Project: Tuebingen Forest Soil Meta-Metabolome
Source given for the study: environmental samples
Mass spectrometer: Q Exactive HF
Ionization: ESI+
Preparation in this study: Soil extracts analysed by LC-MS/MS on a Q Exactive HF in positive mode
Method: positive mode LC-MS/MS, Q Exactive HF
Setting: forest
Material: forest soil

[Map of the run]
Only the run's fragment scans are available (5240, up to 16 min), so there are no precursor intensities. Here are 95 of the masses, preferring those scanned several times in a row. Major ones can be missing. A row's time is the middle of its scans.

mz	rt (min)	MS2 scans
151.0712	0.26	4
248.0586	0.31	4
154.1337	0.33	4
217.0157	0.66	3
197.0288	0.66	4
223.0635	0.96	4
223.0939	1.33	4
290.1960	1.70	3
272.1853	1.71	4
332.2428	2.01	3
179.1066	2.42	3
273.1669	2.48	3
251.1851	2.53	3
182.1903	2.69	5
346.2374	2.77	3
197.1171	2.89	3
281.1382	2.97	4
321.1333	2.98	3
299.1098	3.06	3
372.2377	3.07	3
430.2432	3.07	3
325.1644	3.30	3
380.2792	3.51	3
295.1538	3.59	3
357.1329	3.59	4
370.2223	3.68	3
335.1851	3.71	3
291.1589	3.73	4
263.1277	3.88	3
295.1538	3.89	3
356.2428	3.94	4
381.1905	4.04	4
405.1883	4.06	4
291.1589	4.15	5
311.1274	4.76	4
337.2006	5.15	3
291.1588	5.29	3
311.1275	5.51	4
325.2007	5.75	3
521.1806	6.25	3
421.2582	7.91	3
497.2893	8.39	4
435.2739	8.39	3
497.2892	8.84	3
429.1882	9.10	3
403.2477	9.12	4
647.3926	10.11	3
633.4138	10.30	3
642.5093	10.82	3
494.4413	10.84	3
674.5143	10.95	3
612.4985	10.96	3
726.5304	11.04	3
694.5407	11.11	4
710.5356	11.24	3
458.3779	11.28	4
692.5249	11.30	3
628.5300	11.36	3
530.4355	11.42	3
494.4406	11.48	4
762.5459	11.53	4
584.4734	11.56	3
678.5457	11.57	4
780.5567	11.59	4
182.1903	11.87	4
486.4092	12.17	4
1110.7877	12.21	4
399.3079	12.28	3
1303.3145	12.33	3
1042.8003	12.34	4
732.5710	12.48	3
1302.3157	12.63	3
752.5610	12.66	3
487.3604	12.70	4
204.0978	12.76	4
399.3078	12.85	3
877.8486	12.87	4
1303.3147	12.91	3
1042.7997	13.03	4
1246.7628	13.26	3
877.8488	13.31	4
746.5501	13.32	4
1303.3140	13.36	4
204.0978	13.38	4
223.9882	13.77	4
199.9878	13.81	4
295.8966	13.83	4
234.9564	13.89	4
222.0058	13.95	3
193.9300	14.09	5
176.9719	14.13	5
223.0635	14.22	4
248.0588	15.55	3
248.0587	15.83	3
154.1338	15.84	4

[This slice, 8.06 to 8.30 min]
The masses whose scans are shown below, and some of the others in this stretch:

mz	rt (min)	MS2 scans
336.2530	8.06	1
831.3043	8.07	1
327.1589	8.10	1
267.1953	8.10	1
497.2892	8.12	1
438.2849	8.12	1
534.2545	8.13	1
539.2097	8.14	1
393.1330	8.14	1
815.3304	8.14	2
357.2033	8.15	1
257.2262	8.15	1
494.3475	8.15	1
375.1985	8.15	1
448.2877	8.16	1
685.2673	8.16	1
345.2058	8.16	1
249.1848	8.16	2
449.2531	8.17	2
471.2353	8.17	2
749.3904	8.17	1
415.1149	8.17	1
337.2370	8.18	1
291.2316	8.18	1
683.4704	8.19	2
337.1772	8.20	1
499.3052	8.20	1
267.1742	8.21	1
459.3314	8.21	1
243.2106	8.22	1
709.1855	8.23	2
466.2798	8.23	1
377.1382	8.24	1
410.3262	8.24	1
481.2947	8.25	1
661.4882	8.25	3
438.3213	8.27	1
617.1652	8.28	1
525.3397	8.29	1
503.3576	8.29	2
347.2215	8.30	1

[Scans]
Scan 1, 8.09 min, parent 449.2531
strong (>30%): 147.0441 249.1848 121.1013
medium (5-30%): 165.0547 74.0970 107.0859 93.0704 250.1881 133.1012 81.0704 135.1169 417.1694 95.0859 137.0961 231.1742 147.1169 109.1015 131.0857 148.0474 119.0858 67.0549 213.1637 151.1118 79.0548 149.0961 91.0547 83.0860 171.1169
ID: C25H37O7+; most likely C25H36O7 as [M+H]+. No structure assigned.
Peak assignments:
249.1848 C16H25O2+
231.1742 C16H23O+
213.1637 C16H21+
165.0547 C9H9O3+
151.1118 C10H15O+
147.0441 C9H7O2+
137.0961 C9H13O+
119.0858 C9H11+
109.1015 C8H13+
107.0859 C8H11+
95.0859 C7H11+
93.0704 C7H9+
91.0547 C7H7+
83.0860 C6H11+
81.0704 C6H9+
79.0548 C6H7+
67.0549 C5H7+

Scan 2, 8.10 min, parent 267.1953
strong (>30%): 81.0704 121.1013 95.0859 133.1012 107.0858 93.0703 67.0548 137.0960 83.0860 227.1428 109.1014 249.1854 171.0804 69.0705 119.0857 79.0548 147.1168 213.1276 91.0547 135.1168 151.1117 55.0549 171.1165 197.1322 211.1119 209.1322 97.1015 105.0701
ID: Composition C16H27O3+; not identified further.
Peak assignments:
249.1854 C16H25O2+ (loss of H2O)
197.1322 C15H17+
151.1117 C10H15O+
137.0960 C9H13O+
119.0857 C9H11+
109.1014 C8H13+
107.0858 C8H11+
105.0701 C8H9+
97.1015 C7H13+
95.0859 C7H11+
93.0703 C7H9+
91.0547 C7H7+
83.0860 C6H11+
81.0704 C6H9+
79.0548 C6H7+
69.0705 C5H9+
67.0548 C5H7+
55.0549 C4H7+

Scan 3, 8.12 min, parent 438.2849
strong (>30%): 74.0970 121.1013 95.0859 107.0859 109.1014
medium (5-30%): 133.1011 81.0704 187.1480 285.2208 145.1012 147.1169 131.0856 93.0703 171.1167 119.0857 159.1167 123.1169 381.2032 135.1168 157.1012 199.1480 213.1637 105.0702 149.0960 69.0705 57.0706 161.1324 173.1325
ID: Composition C24H40NO6+; not identified further.
Peak assignments:
285.2208 C20H29O+
213.1637 C16H21+
199.1480 C15H19+
187.1480 C14H19+
161.1324 C12H17+
123.1169 C9H15+
119.0857 C9H11+
109.1014 C8H13+
107.0859 C8H11+
105.0702 C8H9+
95.0859 C7H11+
93.0703 C7H9+
81.0704 C6H9+
69.0705 C5H9+
57.0706 C4H9+

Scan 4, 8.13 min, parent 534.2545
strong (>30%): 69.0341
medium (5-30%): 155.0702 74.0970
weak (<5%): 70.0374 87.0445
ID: C24H40NO12+; most likely C24H36O12 as [M+NH4]+. No structure assigned. Class: Carboxylic acids and derivatives.
Peak assignments:
155.0702 C8H11O3+
87.0445 C4H7O2+
69.0341 C4H5O+
Possible structures for C24H36O12 [M+NH4]+ (probability):
CC1CC(=O)OC(C)CC(=O)OC(C)CC(=O)OC(C)CC(=O)OC(C)CC(=O)OC(C)CC(=O)O1, p=41%
not listed, p=59%

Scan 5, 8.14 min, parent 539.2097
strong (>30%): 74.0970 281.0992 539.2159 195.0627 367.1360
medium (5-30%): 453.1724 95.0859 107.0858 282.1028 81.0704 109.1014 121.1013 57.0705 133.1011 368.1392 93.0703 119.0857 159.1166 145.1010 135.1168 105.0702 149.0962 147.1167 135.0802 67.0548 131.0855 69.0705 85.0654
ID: Comes out with scan 4, and the two masses fit one molecule, C24H36O12, as [M+NH4]+ there and [M+Na]+ here. Going by this scan only: Low-mass fragments fit 135.0802 C9H11O+, 119.0857 C9H11+, 109.1014 C8H13+, 107.0858 C8H11+, 105.0702 C8H9+, 95.0859 C7H11+, 93.0703 C7H9+, 81.0704 C6H9+.

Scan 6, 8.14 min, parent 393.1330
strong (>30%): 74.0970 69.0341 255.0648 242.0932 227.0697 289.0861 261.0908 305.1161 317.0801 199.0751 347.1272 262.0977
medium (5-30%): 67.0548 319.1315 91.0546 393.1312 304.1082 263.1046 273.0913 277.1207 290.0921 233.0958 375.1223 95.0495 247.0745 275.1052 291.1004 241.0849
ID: Composition C23H21O6+; not identified further.
Peak assignments:
393.1312 C23H21O6+ precursor
375.1223 C23H19O5+ (loss of H2O)
347.1272 C22H19O4+ (loss of CH2O2)
289.0861 C19H13O3+
273.0913 C19H13O2+
261.0908 C18H13O2+
255.0648 C15H11O4+
242.0932 C15H14O3+•
233.0958 C17H13O+
227.0697 C14H11O3+
199.0751 C13H11O2+
95.0495 C6H7O+
91.0546 C7H7+
69.0341 C4H5O+
67.0548 C5H7+

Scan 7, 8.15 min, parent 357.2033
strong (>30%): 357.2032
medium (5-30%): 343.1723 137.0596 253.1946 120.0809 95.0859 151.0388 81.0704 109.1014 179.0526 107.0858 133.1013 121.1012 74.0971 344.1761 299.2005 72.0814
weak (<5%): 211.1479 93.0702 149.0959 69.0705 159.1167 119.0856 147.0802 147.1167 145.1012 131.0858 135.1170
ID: Low-mass fragments fit 151.0388 C8H7O3+, 120.0809 C8H10N+, 119.0856 C9H11+, 109.1014 C8H13+, 107.0858 C8H11+, 95.0859 C7H11+, 93.0702 C7H9+, 81.0704 C6H9+. Possible markers: 120.0809 (phenylalanine immonium).

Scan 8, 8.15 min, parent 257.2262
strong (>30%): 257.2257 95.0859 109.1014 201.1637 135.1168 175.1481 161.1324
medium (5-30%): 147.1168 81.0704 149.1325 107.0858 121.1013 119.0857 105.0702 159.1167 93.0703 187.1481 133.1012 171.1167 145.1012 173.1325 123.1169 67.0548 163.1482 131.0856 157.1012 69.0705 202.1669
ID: Composition C19H29+; not identified further.
Peak assignments:
257.2257 C19H29+ precursor
201.1637 C15H21+ (loss of C4H8)
187.1481 C14H19+ (loss of C5H10)
175.1481 C13H19+ (loss of C6H10)
163.1482 C12H19+ (loss of C7H10)
161.1324 C12H17+ (loss of C7H12)
149.1325 C11H17+
123.1169 C9H15+
119.0857 C9H11+
109.1014 C8H13+
107.0858 C8H11+
105.0702 C8H9+
95.0859 C7H11+
93.0703 C7H9+
81.0704 C6H9+
69.0705 C5H9+
67.0548 C5H7+

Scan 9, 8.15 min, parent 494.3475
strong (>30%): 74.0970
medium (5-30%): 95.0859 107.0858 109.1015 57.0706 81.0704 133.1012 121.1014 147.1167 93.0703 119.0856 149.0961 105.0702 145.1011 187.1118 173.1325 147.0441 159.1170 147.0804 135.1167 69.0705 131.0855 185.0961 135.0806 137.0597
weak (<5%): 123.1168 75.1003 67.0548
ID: Composition C28H48NO6+; not identified further.
Peak assignments:
187.1118 C13H15O+
185.0961 C13H13O+
147.0441 C9H7O2+
137.0597 C8H9O2+
135.0806 C9H11O+
123.1168 C9H15+
119.0856 C9H11+
109.1015 C8H13+
107.0858 C8H11+
105.0702 C8H9+
95.0859 C7H11+
93.0703 C7H9+
81.0704 C6H9+
69.0705 C5H9+
67.0548 C5H7+
57.0706 C4H9+

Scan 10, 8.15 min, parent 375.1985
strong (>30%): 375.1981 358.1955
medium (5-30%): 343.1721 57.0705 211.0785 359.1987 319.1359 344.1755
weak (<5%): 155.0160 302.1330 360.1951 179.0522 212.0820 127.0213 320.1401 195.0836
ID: Probably not a sample metabolite as such: iron adduct ion, FeC18H38NOCl+.

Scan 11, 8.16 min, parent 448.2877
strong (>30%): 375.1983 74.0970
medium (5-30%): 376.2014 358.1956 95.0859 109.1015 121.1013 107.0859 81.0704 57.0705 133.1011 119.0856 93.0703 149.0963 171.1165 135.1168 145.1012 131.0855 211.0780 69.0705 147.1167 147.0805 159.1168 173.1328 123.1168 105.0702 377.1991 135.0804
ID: Low-mass fragments fit 135.0804 C9H11O+, 123.1168 C9H15+, 119.0856 C9H11+, 109.1015 C8H13+, 107.0859 C8H11+, 105.0702 C8H9+, 95.0859 C7H11+, 93.0703 C7H9+, 81.0704 C6H9+.

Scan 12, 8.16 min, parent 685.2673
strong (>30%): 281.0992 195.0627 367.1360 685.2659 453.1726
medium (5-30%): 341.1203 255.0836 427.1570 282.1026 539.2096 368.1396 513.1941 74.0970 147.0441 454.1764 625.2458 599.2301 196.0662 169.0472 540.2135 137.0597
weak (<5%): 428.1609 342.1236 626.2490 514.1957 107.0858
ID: Neutral losses: C6H10O4 to 539.2096. Low-mass fragments fit 137.0597 C8H9O2+.

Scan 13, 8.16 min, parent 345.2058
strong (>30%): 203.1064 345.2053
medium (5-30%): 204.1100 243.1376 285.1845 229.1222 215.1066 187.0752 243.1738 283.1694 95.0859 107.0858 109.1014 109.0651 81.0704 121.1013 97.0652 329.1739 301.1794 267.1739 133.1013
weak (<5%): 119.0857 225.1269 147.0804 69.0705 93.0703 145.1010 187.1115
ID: C21H29O4+; most likely C21H28O4 as [M+H]+. No structure assigned. Class: Prenol lipids.
Peak assignments:
345.2053 C21H29O4+ precursor
301.1794 C19H25O3+ (loss of C2H4O)
285.1845 C19H25O2+ (loss of C2H4O2)
283.1694 C19H23O2+ (loss of C2H6O2)
267.1739 C19H23O+ (loss of C2H6O3)
243.1738 C17H23O+
243.1376 C16H19O2+
229.1222 C15H17O2+
225.1269 C16H17O+
215.1066 C14H15O2+
203.1064 C13H15O2+
187.0752 C12H11O2+
119.0857 C9H11+
109.1014 C8H13+
109.0651 C7H9O+
107.0858 C8H11+
97.0652 C6H9O+
95.0859 C7H11+
93.0703 C7H9+
81.0704 C6H9+
69.0705 C5H9+

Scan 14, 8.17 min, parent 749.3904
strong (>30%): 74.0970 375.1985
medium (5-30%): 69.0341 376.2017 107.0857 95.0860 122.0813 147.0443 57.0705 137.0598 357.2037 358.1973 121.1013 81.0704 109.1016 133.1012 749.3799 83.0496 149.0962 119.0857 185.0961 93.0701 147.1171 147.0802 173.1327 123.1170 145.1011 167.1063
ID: Possibly a dimer of the ion at 375.1985. Low-mass fragments fit 137.0598 C8H9O2+, 123.1170 C9H15+, 122.0813 C4H12NO3+, 119.0857 C9H11+, 109.1016 C8H13+, 107.0857 C8H11+, 95.0860 C7H11+, 93.0701 C7H9+, 83.0496 C5H7O+, 81.0704 C6H9+.

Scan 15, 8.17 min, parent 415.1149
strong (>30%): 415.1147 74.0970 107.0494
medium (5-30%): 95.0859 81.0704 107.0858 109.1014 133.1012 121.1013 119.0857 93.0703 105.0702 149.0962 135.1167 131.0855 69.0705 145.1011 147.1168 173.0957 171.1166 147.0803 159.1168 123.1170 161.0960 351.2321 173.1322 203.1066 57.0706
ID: Ion formula probably C23H20NaO6+. Another ion of the same compound would help confirm this.
Peak assignments:
415.1147 C23H20NaO6+ precursor
203.1066 C13H15O2+
173.0957 C12H13O+
161.0960 C11H13O+
119.0857 C9H11+
109.1014 C8H13+
107.0858 C8H11+
107.0494 C7H7O+
105.0702 C8H9+
95.0859 C7H11+
93.0703 C7H9+
81.0704 C6H9+
69.0705 C5H9+
57.0706 C4H9+

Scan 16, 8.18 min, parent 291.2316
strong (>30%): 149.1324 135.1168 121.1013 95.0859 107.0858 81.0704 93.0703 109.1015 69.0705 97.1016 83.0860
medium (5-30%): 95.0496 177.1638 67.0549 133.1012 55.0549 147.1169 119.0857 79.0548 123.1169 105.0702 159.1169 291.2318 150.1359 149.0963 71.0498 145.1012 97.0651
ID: Composition C19H31O2+; not identified further.
Peak assignments:
291.2318 C19H31O2+ precursor
177.1638 C13H21+
149.1324 C11H17+
123.1169 C9H15+
119.0857 C9H11+
109.1015 C8H13+
107.0858 C8H11+
105.0702 C8H9+
97.1016 C7H13+
97.0651 C6H9O+
95.0859 C7H11+
95.0496 C6H7O+
93.0703 C7H9+
83.0860 C6H11+
81.0704 C6H9+
79.0548 C6H7+
71.0498 C4H7O+
69.0705 C5H9+
67.0549 C5H7+
55.0549 C4H7+

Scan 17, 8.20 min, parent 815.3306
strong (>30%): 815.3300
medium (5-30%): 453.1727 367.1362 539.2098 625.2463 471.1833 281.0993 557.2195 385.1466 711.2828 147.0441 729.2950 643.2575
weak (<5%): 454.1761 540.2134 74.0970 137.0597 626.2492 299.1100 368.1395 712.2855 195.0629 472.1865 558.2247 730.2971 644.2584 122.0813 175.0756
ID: Likely CC(O)CC(=O)OC(C)CC(=O)OC(C)CC(=O)OC(C)CC(=O)OC(C)CC(=O)OC(C)CC(=O)OC(C)CC(=O)OC(C)CC(=O)OC(C)CC(=O)O (C36H56O19, [M+Na]+). Class: Carboxylic acids and derivatives.
Peak assignments:
815.3300 C36H56NaO19+ precursor
711.2828 C32H48NaO16+
643.2575 C28H44NaO15+
625.2463 C28H42NaO14+
557.2195 C24H38NaO13+
539.2098 C24H36NaO12+
471.1833 C20H32NaO11+
453.1727 C20H30NaO10+
385.1466 C16H26NaO9+
367.1362 C16H24NaO8+
299.1100 C12H20NaO7+
281.0993 C12H18NaO6+
195.0629 C8H12NaO4+
175.0756 C11H11O2+
147.0441 C9H7O2+
137.0597 C8H9O2+
Possible structures for C36H56O19 [M+Na]+ (probability):
CC(O)CC(=O)OC(C)CC(=O)OC(C)CC(=O)OC(C)CC(=O)OC(C)CC(=O)OC(C)CC(=O)OC(C)CC(=O)OC(C)CC(=O)OC(C)CC(=O)O, p=71%
not listed, p=29%

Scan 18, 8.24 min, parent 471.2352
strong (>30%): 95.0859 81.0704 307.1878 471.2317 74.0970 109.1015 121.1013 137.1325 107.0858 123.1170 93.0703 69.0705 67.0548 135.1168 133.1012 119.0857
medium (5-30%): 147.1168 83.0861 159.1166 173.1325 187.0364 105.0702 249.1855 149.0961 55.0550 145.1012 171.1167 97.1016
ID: Elutes with scan 1, and together they fit one molecule, C25H36O7, as [M+H]+ there and [M+Na]+ here. Without that clue: Low-mass fragments fit 137.1325 C10H17+, 123.1170 C9H15+, 119.0857 C9H11+, 109.1015 C8H13+, 107.0858 C8H11+, 105.0702 C8H9+, 97.1016 C7H13+, 95.0859 C7H11+, 93.0703 C7H9+, 83.0861 C6H11+, 81.0704 C6H9+.

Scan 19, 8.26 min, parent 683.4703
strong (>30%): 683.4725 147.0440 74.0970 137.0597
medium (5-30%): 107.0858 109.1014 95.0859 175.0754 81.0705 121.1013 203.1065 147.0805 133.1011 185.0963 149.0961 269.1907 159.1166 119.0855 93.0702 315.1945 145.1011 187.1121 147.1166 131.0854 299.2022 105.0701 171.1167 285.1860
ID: Low-mass fragments fit 119.0855 C9H11+, 109.1014 C8H13+, 107.0858 C8H11+, 105.0701 C8H9+, 95.0859 C7H11+, 93.0702 C7H9+, 74.0970 C4H12N+.

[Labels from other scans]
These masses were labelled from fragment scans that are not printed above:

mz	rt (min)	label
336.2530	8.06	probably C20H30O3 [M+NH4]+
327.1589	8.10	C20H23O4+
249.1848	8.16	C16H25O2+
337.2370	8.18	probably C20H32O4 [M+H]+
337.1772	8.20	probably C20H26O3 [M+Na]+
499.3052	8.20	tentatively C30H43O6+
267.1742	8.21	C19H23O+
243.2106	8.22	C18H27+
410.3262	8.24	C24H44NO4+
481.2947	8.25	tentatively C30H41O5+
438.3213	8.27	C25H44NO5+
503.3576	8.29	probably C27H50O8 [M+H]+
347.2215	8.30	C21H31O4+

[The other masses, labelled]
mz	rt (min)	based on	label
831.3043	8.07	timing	probably [M+K]+ of the molecule that gives 815.3304 (C36H56O19), usually a lab contaminant
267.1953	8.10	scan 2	C16H27O3+
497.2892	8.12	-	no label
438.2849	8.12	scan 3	C24H40NO6+
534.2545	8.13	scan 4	probably C24H36O12 [M+NH4]+
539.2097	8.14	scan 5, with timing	probably [M+Na]+ of the molecule that gives 534.2545 (C24H36O12)
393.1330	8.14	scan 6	C23H21O6+
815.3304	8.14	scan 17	likely CC(O)CC(=O)OC(C)CC(=O)OC(C)CC(=O)OC(C)CC(=O)OC(C)CC(=O)OC(C)CC(=O)OC(C)CC(=O)OC(C)CC(=O)OC(C)CC(=O)O, C36H56O19 [M+Na]+, usually a lab contaminant
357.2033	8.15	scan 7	no label
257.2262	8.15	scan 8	C19H29+
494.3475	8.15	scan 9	C28H48NO6+
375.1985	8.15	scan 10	probably an iron adduct ion
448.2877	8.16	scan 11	no label
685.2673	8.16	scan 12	no label
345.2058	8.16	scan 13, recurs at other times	probably C21H28O4 [M+H]+ (perhaps background, or a peak's tail)
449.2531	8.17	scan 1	probably C25H36O7 [M+H]+
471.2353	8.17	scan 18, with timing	probably [M+Na]+ of the molecule that gives 449.2531 (C25H36O7)
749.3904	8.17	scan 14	no label
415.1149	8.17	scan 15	tentatively C23H20NaO6+
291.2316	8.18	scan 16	C19H31O2+
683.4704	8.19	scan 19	no label
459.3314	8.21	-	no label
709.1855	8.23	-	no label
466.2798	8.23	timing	probably [M+NH4]+ of the molecule that gives 449.2531 (C25H36O7)
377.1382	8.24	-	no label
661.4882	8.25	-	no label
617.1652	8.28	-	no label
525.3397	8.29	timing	probably [M+Na]+ of the molecule that gives 503.3576 (C27H50O8)

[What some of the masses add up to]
- At 8.13 min, 2 masses probably come from one molecule, C24H36O12: 534.2545 [M+NH4]+ and 539.2097 [M+Na]+.
- At 8.14 min, 2 masses probably come from one molecule, likely CC(O)CC(=O)OC(C)CC(=O)OC(C)CC(=O)OC(C)CC(=O)OC(C)CC(=O)OC(C)CC(=O)OC(C)CC(=O)OC(C)CC(=O)OC(C)CC(=O)O (C36H56O19), usually a lab contaminant: 815.3304 [M+Na]+ and 831.3043 [M+K]+.
- At 8.17 min, 3 masses probably come from one molecule, C25H36O7: 449.2531 [M+H]+, 471.2353 [M+Na]+ and 466.2798 [M+NH4]+.
- At 8.29 min, 2 masses probably come from one molecule, C27H50O8: 503.3576 [M+H]+ and 525.3397 [M+Na]+.